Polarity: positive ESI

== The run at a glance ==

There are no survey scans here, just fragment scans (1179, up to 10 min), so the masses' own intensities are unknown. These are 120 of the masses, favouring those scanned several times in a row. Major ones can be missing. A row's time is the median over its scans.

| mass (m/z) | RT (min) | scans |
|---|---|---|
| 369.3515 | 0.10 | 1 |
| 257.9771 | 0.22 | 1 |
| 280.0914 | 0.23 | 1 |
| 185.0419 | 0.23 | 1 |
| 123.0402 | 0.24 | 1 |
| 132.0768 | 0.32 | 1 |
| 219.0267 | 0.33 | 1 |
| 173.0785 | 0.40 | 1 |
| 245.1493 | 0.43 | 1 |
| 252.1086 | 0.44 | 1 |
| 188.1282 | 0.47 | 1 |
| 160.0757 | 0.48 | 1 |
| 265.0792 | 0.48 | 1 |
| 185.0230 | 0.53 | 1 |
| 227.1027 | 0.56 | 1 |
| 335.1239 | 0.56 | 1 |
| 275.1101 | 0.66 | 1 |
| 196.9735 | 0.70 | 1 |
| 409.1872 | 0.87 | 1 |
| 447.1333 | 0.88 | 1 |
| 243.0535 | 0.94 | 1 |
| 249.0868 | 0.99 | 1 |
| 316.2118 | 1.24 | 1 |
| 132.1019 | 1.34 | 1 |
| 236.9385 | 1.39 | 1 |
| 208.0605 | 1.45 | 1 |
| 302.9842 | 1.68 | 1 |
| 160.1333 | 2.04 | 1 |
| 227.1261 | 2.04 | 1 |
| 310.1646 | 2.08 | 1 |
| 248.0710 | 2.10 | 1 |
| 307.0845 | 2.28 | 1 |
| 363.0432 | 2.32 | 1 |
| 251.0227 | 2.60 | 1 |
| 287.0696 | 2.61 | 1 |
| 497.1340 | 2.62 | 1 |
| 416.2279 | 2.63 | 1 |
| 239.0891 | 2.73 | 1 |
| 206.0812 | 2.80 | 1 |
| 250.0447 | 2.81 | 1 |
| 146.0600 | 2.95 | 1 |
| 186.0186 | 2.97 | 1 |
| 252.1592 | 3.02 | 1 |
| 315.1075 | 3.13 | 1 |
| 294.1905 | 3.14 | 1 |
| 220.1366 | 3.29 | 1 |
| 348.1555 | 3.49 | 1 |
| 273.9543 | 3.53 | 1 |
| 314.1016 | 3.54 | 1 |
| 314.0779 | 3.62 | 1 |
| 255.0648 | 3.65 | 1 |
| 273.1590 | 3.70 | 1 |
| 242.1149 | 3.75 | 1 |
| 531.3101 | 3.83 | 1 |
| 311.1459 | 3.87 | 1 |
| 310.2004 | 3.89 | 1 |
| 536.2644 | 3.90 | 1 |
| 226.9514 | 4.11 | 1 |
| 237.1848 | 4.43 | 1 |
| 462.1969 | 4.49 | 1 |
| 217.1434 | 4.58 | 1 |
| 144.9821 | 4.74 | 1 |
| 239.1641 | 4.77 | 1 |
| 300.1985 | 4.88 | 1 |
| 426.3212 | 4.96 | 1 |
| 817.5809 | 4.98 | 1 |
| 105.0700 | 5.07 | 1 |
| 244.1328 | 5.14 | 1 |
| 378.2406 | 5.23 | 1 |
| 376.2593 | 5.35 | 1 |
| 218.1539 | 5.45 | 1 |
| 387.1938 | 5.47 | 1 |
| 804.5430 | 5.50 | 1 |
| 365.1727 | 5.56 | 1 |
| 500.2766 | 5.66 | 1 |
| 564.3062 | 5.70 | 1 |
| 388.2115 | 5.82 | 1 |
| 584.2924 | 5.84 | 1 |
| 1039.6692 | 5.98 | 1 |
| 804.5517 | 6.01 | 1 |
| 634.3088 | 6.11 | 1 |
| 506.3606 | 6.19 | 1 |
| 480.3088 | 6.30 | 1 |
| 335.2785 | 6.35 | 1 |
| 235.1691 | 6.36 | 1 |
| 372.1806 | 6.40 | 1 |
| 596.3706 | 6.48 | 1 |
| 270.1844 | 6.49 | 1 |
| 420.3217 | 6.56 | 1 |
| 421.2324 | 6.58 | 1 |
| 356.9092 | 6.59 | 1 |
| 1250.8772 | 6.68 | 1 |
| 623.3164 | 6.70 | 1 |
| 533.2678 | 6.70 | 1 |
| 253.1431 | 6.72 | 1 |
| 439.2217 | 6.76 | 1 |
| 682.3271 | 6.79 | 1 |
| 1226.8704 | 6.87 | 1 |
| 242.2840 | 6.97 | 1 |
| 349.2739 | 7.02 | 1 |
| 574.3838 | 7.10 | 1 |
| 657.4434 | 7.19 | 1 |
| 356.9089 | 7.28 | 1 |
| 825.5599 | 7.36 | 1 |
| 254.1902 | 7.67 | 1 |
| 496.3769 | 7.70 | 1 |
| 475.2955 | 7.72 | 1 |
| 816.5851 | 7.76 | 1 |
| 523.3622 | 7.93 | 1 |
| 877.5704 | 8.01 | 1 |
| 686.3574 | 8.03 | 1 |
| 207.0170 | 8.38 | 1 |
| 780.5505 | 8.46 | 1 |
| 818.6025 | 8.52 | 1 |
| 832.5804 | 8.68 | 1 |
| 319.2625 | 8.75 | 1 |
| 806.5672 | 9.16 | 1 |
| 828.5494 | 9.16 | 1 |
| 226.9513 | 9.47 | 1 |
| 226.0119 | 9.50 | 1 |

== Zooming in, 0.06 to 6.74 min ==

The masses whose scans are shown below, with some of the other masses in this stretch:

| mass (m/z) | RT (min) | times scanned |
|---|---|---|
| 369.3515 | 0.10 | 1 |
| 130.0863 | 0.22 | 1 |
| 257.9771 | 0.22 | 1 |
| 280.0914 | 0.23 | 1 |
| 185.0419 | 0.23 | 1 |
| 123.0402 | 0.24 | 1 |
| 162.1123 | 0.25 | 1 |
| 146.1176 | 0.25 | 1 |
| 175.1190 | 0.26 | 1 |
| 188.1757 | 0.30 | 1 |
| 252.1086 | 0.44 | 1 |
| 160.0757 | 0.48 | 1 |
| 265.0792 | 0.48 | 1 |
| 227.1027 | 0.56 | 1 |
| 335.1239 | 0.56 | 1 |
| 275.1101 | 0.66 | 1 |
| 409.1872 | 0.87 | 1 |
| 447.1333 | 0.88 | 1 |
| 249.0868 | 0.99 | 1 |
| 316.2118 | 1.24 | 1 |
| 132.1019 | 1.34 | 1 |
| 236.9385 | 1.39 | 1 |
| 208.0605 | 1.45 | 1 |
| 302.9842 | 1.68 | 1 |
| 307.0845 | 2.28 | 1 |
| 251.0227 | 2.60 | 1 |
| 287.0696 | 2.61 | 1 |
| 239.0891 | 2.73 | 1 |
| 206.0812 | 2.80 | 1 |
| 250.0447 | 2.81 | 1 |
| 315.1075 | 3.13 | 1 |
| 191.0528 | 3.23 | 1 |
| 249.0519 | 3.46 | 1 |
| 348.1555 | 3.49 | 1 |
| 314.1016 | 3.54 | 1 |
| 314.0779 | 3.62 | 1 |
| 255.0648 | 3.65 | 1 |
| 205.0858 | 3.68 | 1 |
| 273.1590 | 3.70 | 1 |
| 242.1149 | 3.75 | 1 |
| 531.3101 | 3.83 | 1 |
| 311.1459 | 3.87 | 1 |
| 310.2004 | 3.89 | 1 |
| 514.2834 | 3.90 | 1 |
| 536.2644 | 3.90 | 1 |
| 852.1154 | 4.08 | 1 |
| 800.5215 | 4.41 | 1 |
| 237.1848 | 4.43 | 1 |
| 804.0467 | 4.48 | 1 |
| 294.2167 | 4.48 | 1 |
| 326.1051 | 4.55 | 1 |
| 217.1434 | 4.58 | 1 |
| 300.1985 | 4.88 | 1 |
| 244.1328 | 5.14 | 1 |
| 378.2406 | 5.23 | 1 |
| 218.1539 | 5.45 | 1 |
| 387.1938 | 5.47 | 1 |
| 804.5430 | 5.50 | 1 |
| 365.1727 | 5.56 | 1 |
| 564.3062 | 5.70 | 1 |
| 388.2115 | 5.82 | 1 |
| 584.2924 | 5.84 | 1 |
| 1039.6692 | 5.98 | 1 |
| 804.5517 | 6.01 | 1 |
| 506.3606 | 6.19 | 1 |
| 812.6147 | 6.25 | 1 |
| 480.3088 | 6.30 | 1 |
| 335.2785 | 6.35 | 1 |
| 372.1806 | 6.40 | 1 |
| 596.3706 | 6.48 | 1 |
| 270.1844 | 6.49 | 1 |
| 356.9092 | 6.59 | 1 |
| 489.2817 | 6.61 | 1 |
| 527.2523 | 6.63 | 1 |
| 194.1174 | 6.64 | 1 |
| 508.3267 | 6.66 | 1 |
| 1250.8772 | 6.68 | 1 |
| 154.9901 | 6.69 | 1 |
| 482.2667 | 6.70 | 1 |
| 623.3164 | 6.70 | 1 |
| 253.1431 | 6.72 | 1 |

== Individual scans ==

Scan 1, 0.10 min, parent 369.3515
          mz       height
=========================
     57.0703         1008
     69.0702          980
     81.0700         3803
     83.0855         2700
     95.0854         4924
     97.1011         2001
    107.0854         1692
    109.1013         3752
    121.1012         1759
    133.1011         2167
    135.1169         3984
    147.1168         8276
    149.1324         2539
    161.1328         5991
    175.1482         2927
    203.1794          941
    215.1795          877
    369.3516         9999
The ion is C27H45+. Likely class: Steroids and steroid derivatives.
Peak assignments:
  m/z 57.0703 C4H9+
  m/z 69.0702 C5H9+
  m/z 81.0700 C6H9+
  m/z 83.0855 C6H11+
  m/z 95.0854 C7H11+
  m/z 97.1011 C7H13+
  m/z 107.0854 C8H11+
  m/z 109.1013 C8H13+
  m/z 121.1012 C9H13+
  m/z 133.1011 C10H13+
  m/z 135.1169 C10H15+
  m/z 147.1168 C11H15+
  m/z 149.1324 C11H17+
  m/z 161.1328 C12H17+
  m/z 175.1482 C13H19+
  m/z 203.1794 C15H23+
  m/z 215.1795 C16H23+
  m/z 369.3516 precursor

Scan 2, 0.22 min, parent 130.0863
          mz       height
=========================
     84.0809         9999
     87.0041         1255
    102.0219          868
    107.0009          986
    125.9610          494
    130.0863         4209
Ion C6H12NO2+, likely [M+H]+ of C6H11NO2; structure open. Likely class: Carboxylic acids and derivatives.
Peak assignments:
  m/z 84.0809 C5H10N+ (loss of CH2O2)
  m/z 130.0863 precursor
Possible structures for C6H11NO2 [M+H]+ (probability):
  Pipecolic acid, O=C(O)C1CCCCN1: 47%
  N-Methyl-L-proline, CN1CCCC1C(=O)O: 4%
  something else: 49%

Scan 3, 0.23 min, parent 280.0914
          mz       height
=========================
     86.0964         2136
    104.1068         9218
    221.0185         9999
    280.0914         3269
Glycero-3-phosphocholine, C[N+](C)(C)CCOP(=O)([O-])OCC(O)CO; C8H20NO6P, [M+Na]+. No standard was run. Likely class: Glycerophospholipids.
Peak assignments:
  m/z 86.0964 C5H12N+
  m/z 104.1068 C5H14NO+ choline
  m/z 221.0185 C5H11NaO6P+ (*CCOP(=O)([O-])OCC(O)CO)
  m/z 280.0914 precursor
Possible structures for C8H20NO6P [M+Na]+ (probability):
  Glycero-3-phosphocholine, C[N+](C)(C)CCOP(=O)([O-])OCC(O)CO: 98%
  something else: 2%

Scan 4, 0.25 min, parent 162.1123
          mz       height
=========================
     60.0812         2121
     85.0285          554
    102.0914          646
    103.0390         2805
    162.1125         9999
The ion is C7H16NO3+.
Peak assignments:
  m/z 60.0812 C3H10N+
  m/z 85.0285 C4H5O2+
  m/z 102.0914 C5H12NO+ (loss of C2H4O2)
  m/z 103.0390 C4H7O3+ (loss of C3H9N)
  m/z 162.1125 precursor

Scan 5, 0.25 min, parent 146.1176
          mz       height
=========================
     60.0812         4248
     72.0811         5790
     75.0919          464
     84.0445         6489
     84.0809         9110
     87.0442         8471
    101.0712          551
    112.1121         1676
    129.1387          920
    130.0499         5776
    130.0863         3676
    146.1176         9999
The ion is C7H16NO2+.
Peak assignments:
  m/z 60.0812 C3H10N+ (loss of C4H6O2)
  m/z 72.0811 C4H10N+ (loss of C3H6O2)
  m/z 84.0445 C4H6NO+
  m/z 84.0809 C5H10N+ (loss of C2H6O2)
  m/z 87.0442 C4H7O2+ (loss of C3H9N)
  m/z 130.0863 C6H12NO2+ (loss of CH4)
  m/z 146.1176 precursor

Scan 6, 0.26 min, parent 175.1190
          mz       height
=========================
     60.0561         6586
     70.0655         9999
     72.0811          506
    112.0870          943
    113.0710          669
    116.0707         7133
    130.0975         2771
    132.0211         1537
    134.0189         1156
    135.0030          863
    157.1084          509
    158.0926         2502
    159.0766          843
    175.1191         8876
Arginine, C6H14N4O2, [M+H]+, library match (level 2). SMILES N=C(N)NCCCC(N)C(=O)O. Class: Organic acids and derivatives / Carboxylic acids and derivatives.
Peak assignments:
  m/z 70.0655 C4H8N+
  m/z 72.0811 C4H10N+
  m/z 112.0870 C5H10N3+ (loss of CH5NO2)
  m/z 113.0710 C5H9N2O+ (loss of CH6N2O)
  m/z 116.0707 C5H10NO2+ (*CCCC(N)C(=O)O)
  m/z 130.0975 C5H12N3O+ (loss of CH3NO)
  m/z 157.1084 C6H13N4O+ (loss of H2O)
  m/z 158.0926 C6H12N3O2+ (loss of NH3)
  m/z 175.1191 precursor

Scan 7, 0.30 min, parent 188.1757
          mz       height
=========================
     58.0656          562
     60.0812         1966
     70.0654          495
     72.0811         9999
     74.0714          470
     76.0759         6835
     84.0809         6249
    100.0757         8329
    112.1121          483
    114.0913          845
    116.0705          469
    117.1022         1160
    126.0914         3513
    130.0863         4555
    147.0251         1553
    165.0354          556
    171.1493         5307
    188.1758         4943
C9H21N3O, [M+H]+: N1-Acetylspermidine or an isomer (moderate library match). C(C)(=O)NCCCNCCCCN.
Peak assignments:
  m/z 58.0656 C3H8N+
  m/z 60.0812 C3H10N+
  m/z 70.0654 C4H8N+
  m/z 72.0811 C4H10N+
  m/z 84.0809 C5H10N+
  m/z 100.0757 C5H10NO+ (loss of C4H12N2)
  m/z 112.1121 C7H14N+ (loss of C2H8N2O)
  m/z 114.0913 C6H12NO+ (loss of C3H10N2)
  m/z 117.1022 C5H13N2O+ (loss of C4H9N)
  m/z 171.1493 C9H19N2O+ (loss of NH3)
  m/z 188.1758 precursor

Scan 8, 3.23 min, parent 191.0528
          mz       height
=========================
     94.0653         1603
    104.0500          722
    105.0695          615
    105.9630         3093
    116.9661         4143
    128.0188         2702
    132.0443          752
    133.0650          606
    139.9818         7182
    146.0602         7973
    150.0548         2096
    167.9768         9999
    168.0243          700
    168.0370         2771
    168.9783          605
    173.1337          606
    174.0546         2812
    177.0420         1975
Likely calcium adduct ion: CaC5H15N2OS+.

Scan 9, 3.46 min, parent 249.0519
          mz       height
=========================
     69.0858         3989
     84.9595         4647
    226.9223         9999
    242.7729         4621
Reads as inorganic or metal-containing ion.

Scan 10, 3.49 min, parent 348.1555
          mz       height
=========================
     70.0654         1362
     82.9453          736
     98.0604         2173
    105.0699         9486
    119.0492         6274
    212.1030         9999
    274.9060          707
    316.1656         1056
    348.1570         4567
Formula C17H21N3O5 ([M+H]+), rings plus double bonds: 9. No structure assigned.
Peak assignments:
  m/z 70.0654 C4H8N+
  m/z 98.0604 C5H8NO+
  m/z 105.0699 C8H9+
  m/z 119.0492 C8H7O+
  m/z 212.1030 C9H14N3O3+
  m/z 348.1570 precursor

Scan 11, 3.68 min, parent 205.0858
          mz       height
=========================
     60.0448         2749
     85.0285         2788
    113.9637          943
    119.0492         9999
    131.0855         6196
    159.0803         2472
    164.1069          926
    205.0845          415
The ion is C12H13O3+.
Peak assignments:
  m/z 85.0285 C4H5O2+
  m/z 119.0492 C8H7O+ (loss of C4H6O2)
  m/z 131.0855 C10H11+ (loss of C2H2O3)
  m/z 159.0803 C11H11O+ (loss of CH2O2)
  m/z 205.0845 precursor

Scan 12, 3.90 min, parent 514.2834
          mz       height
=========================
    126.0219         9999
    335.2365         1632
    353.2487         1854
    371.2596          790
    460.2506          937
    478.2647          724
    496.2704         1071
Level 3: related to the [M+H-H2O]+ ion of taurohyocholic acid, CC(CCC(=O)NCCS(=O)(=O)O)C1CCC2C3C(O)C(O)C4CC(O)CCC4(C)C3CCC12C, with +O (+15.9949 Da). 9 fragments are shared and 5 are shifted. That gives C26H44NO7S+. The scaffold is a hypothesis.
Peak assignments:
  m/z 126.0219 C2H8NO3S+
  m/z 335.2365 C24H31O+
  m/z 353.2487 C24H33O2+
  m/z 371.2596 C24H35O3+

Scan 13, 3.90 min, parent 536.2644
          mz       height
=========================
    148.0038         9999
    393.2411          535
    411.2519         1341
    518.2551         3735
Tentatively CC(CCC(=O)NCCS(=O)(=O)O)C1CCC2C3C(O)CC4CC(O)CCC4(C)C3CC(=O)C12C or a related isomer (C26H43NO7S, [M+Na]+). Likely class: Steroids and steroid derivatives.
Peak assignments:
  m/z 411.2519 C24H36NaO4+
  m/z 518.2551 C26H41NNaO6S+ (loss of H2O)

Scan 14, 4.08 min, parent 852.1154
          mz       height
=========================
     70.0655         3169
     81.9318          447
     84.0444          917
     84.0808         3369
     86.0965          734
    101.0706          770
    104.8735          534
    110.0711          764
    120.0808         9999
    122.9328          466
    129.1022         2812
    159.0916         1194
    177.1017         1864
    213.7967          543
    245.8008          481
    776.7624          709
Low-mass fragments fit 159.0916 C10H11N2+, 129.1022 C6H13N2O+, 120.0808 C8H10N+, 110.0711 C5H8N3+, 101.0706 C4H9N2O+, 86.0965 C5H12N+, 84.0808 C5H10N+, 84.0444 C4H6NO+, 70.0655 C4H8N+. No formula scored well. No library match.

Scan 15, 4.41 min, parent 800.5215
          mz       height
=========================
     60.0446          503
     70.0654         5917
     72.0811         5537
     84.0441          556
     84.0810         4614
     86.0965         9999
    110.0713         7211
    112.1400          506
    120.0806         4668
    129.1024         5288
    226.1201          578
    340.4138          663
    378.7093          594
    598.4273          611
Low-mass fragments fit 129.1024 C6H13N2O+, 120.0806 C8H10N+, 110.0713 C5H8N3+, 86.0965 C5H12N+, 84.0810 C5H10N+, 84.0441 C4H6NO+, 72.0811 C4H10N+, 70.0654 C4H8N+, 60.0446 C2H6NO+. No formula scored well. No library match.

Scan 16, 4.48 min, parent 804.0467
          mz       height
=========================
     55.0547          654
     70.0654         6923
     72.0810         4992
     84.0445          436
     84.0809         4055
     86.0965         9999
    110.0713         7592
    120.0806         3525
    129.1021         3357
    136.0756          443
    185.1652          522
Low-mass fragments fit 129.1021 C6H13N2O+, 120.0806 C8H10N+, 110.0713 C5H8N3+, 86.0965 C5H12N+, 84.0809 C5H10N+, 72.0810 C4H10N+, 70.0654 C4H8N+, 55.0547 C4H7+. No formula scored well. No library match.

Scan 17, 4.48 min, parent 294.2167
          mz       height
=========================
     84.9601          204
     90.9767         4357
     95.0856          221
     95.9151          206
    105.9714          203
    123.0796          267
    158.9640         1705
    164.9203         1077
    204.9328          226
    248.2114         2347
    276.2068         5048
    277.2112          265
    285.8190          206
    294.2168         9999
Neutral losses: H2O to 276.2068, CH2O2 to 248.2114. No formula scored well. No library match.

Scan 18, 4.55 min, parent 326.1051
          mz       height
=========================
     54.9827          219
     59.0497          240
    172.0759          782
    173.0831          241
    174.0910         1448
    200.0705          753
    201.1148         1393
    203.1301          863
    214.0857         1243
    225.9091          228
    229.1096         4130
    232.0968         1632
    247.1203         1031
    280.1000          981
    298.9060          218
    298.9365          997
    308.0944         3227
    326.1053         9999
Ion C15H20NO5S+, likely [M+H]+ of C15H19NO5S; structure open.
Peak assignments:
  m/z 59.0497 C3H7O+
  m/z 172.0759 C11H10NO+
  m/z 174.0910 C11H12NO+
  m/z 200.0705 C12H10NO2+
  m/z 201.1148 C13H15NO+•
  m/z 203.1301 C13H17NO+•
  m/z 214.0857 C13H12NO2+
  m/z 229.1096 C14H15NO2+•
  m/z 232.0968 C13H14NO3+ (loss of C2H6O2S)
  m/z 247.1203 C14H17NO3+•
  m/z 280.1000 C14H18NO3S+ (loss of CH2O2)
  m/z 308.0944 C15H18NO4S+ (loss of H2O)
  m/z 326.1053 precursor

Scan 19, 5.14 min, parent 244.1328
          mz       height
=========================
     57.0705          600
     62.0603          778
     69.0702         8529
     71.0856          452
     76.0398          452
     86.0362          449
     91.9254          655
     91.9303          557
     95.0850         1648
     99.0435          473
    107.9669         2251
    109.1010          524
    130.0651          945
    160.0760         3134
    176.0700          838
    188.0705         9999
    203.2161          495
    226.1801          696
The ion is C15H18NO2+. Likely class: Indoles and derivatives.
Peak assignments:
  m/z 57.0705 C4H9+
  m/z 62.0603 C2H8NO+
  m/z 69.0702 C5H9+
  m/z 71.0856 C5H11+
  m/z 76.0398 C2H6NO2+
  m/z 95.0850 C7H11+
  m/z 99.0435 C5H7O2+
  m/z 109.1010 C8H13+
  m/z 130.0651 C9H8N+
  m/z 160.0760 C10H10NO+ (loss of C5H8O)
  m/z 176.0700 C10H10NO2+ (loss of C5H8)
  m/z 188.0705 C11H10NO2+ (loss of C4H8)

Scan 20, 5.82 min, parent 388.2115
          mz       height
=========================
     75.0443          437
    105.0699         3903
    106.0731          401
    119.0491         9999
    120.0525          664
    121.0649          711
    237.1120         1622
Best ion formula, uncertain: C22H30NO5+.
Peak assignments:
  m/z 75.0443 C3H7O2+
  m/z 105.0699 C8H9+
  m/z 119.0491 C8H7O+
  m/z 121.0649 C8H9O+
  m/z 237.1120 C13H17O4+

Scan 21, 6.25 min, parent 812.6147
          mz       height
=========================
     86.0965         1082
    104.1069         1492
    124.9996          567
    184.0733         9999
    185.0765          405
Level 3: PC 38:3 | C46H86NO8P | [M+H]+.
Peak assignments:
  m/z 86.0965 C5H12N+
  m/z 104.1069 C5H14NO+
  m/z 124.9996 C2H6O4P+
  m/z 184.0733 C5H15NO4P+

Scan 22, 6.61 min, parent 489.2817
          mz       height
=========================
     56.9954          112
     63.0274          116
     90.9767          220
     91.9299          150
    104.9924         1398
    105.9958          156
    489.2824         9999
The ion is C26H42NaO7+. This ion alone may not settle the call.

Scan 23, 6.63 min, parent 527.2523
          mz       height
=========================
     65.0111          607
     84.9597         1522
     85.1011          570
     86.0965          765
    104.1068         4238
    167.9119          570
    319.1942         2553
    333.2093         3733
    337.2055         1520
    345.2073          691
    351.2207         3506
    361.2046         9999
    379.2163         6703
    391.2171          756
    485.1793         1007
Neutral losses: C6H8O6 to 351.2207. Low-mass fragments fit 104.1068 C5H14NO+, 86.0965 C5H12N+, 85.1011 C6H13+. No formula scored well. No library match.

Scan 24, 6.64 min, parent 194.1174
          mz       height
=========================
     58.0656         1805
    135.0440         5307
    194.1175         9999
Tentatively (4-carboxyphenyl)methyl-trimethylazanium, C[N+](C)(C)Cc1ccc(C(=O)O)cc1 (C11H16NO2, [M]+).
Peak assignments:
  m/z 58.0656 C3H8N+
  m/z 135.0440 C8H7O2+ (loss of C3H9N)
  m/z 194.1175 precursor
Possible structures for C11H16NO2 [M]+ (probability):
  (4-carboxyphenyl)methyl-trimethylazanium, C[N+](C)(C)Cc1ccc(C(=O)O)cc1: 58%
  (3-carboxyphenyl)methyl-trimethylazanium, C[N+](C)(C)Cc1cccc(C(=O)O)c1: 6%
  something else: 36%

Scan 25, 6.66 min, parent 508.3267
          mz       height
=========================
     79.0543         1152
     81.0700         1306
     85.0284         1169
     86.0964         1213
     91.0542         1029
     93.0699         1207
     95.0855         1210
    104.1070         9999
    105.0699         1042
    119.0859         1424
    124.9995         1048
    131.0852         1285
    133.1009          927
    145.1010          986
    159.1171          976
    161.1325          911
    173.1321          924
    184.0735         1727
Best ion formula, uncertain: C28H46NO7+. This scan alone may not settle the call.
Peak assignments:
  m/z 79.0543 C6H7+
  m/z 81.0700 C6H9+
  m/z 85.0284 C4H5O2+
  m/z 86.0964 C5H12N+
  m/z 91.0542 C7H7+
  m/z 93.0699 C7H9+
  m/z 95.0855 C7H11+
  m/z 104.1070 C5H14NO+
  m/z 105.0699 C8H9+
  m/z 119.0859 C9H11+
  m/z 131.0852 C10H11+
  m/z 133.1009 C10H13+
  m/z 145.1010 C11H13+
  m/z 159.1171 C12H15+
  m/z 161.1325 C12H17+
  m/z 173.1321 C13H17+

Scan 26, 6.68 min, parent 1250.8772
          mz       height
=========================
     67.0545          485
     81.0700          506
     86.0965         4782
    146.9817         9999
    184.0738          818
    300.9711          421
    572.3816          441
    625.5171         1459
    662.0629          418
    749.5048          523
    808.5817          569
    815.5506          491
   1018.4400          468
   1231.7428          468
Low-mass fragments fit 86.0965 C5H12N+, 81.0700 C6H9+. No formula scored well. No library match.

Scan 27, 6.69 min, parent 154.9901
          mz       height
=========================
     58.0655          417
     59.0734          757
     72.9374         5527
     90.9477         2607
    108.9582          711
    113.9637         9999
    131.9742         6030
Reads as inorganic or metal-containing ion.

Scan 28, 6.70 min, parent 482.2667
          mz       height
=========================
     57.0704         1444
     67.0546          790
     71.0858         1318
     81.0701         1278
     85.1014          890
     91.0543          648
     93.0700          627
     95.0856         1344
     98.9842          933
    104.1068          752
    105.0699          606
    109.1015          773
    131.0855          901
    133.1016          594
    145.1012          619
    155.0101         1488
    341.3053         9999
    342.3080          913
Low-mass fragments fit 145.1012 C11H13+, 133.1016 C10H13+, 131.0855 C10H11+, 109.1015 C8H13+, 105.0699 C8H9+, 104.1068 C5H14NO+, 95.0856 C7H11+, 93.0700 C7H9+, 91.0543 C7H7+, 85.1014 C6H13+, 81.0701 C6H9+, 71.0858 C5H11+, 67.0546 C5H7+, 57.0704 C4H9+. Candidate ion formulas, none certain: C25H41NO6P+, score 0.40. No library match.

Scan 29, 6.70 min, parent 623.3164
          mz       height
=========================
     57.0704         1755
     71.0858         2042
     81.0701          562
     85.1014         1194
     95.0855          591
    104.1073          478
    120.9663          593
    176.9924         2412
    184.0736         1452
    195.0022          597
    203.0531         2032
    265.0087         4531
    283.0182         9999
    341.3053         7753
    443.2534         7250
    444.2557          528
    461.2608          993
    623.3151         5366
Likely the lipid LPI 18:0 (C27H53O12P, [M+Na]+).
Peak assignments:
  m/z 57.0704 C4H9+
  m/z 71.0858 C5H11+
  m/z 81.0701 C6H9+
  m/z 85.1014 C6H13+
  m/z 95.0855 C7H11+
  m/z 176.9924 C3H7NaO5P+
  m/z 195.0022 C3H9NaO6P+
  m/z 203.0531 C6H12NaO6+
  m/z 265.0087 C6H11NaO8P+
  m/z 283.0182 C6H13NaO9P+
  m/z 341.3053 C21H41O3+
  m/z 443.2534 C21H41NaO6P+
  m/z 623.3151 precursor

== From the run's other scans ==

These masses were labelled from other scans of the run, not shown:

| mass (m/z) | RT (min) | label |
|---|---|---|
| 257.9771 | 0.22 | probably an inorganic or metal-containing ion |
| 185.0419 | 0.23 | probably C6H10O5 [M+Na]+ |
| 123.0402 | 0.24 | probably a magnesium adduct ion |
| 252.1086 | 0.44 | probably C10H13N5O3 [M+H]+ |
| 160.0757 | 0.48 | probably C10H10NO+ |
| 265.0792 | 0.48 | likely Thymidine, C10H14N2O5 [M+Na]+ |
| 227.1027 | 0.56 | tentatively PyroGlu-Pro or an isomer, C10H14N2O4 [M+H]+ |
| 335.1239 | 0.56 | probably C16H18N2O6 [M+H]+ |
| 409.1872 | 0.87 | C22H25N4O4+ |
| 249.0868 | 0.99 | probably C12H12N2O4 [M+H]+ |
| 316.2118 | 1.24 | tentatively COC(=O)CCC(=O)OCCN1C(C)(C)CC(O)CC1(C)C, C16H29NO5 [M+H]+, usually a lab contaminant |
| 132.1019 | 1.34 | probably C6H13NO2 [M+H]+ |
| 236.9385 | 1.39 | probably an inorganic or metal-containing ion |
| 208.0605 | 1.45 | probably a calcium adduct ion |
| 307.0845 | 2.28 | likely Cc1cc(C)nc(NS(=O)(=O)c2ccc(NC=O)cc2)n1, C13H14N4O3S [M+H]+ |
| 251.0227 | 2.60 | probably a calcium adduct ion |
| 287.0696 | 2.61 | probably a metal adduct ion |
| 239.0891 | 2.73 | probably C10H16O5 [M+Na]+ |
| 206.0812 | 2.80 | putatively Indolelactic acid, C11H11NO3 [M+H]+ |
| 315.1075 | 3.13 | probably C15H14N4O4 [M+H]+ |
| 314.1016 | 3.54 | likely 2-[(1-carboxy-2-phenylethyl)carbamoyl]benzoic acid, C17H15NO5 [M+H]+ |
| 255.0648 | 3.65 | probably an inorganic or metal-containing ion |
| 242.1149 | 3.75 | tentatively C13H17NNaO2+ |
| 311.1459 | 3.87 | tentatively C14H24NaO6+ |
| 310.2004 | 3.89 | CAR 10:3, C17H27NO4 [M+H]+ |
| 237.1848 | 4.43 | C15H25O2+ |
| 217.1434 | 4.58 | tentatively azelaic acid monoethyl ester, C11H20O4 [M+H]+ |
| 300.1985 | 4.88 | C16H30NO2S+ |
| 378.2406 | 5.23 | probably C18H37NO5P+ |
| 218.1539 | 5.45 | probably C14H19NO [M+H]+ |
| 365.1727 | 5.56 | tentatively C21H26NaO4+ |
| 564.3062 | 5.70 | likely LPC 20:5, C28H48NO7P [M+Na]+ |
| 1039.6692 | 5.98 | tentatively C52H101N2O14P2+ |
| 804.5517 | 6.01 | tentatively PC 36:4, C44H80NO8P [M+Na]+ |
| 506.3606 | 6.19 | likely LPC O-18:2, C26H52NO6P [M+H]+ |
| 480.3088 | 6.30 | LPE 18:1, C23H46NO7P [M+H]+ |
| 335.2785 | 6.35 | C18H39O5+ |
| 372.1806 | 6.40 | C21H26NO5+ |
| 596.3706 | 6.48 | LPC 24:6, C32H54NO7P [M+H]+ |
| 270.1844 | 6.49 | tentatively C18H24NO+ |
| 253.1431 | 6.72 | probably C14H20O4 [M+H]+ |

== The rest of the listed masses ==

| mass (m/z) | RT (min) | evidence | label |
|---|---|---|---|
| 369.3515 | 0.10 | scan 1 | C27H45+ |
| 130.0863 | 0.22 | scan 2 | probably C6H11NO2 [M+H]+ |
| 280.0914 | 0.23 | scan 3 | Glycero-3-phosphocholine, C8H20NO6P [M+Na]+ |
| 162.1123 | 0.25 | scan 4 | C7H16NO3+ |
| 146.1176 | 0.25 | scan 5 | C7H16NO2+ |
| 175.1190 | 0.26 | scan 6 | putatively Arginine, C6H14N4O2 [M+H]+ |
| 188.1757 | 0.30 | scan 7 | tentatively N1-Acetylspermidine or an isomer, C9H21N3O [M+H]+ |
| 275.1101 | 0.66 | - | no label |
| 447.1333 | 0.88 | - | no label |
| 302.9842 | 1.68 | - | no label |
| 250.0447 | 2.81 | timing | probably [M+2Na-H]+ of the molecule that gives 206.0812 (putatively Indolelactic acid) |
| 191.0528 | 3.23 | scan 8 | probably a calcium adduct ion |
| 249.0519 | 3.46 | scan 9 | probably an inorganic or metal-containing ion |
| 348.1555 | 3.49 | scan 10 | probably C17H21N3O5 [M+H]+ |
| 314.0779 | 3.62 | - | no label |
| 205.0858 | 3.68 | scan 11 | C12H13O3+ |
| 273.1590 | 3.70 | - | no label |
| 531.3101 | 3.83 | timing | probably [M+NH4]+ of the molecule that gives 536.2644 (C26H43NO7S) |
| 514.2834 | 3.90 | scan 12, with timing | probably [M+H]+ of the molecule that gives 536.2644 (C26H43NO7S) |
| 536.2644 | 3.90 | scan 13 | tentatively CC(CCC(=O)NCCS(=O)(=O)O)C1CCC2C3C(O)CC4CC(O)CCC4(C)C3CC(=O)C12C or an isomer, C26H43NO7S [M+Na]+ |
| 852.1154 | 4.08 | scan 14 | no label |
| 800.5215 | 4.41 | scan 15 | no label |
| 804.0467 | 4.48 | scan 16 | no label |
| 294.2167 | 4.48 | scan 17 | no label |
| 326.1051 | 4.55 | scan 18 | probably C15H19NO5S [M+H]+ |
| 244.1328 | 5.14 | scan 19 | C15H18NO2+ |
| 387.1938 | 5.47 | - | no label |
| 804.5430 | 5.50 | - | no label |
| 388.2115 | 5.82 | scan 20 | tentatively C22H30NO5+ |
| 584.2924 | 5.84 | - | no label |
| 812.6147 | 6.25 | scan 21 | PC 38:3, C46H86NO8P [M+H]+ |
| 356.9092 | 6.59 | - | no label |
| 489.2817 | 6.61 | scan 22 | probably C26H42NaO7+ |
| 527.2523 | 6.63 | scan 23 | no label |
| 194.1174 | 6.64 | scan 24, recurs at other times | tentatively (4-carboxyphenyl)methyl-trimethylazanium, C11H16NO2 [M]+, usually a lab contaminant (perhaps background, or a peak's tail) |
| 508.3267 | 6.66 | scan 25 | tentatively C28H46NO7+ |
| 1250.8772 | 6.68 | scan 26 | no label |
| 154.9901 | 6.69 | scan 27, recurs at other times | probably an inorganic or metal-containing ion (perhaps background, or a peak's tail) |
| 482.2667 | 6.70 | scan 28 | no label |
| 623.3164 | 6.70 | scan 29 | likely LPI 18:0, C27H53O12P [M+Na]+ |

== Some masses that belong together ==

- At 2.80 min, 2 masses probably come from one molecule, putatively Indolelactic acid (C11H11NO3): 206.0812 [M+H]+ and 250.0447 [M+2Na-H]+.
- At 3.90 min, 3 masses probably come from one molecule, tentatively CC(CCC(=O)NCCS(=O)(=O)O)C1CCC2C3C(O)CC4CC(O)CCC4(C)C3CC(=O)C12C or an isomer (C26H43NO7S): 536.2644 [M+Na]+, 514.2834 [M+H]+ and 531.3101 [M+NH4]+.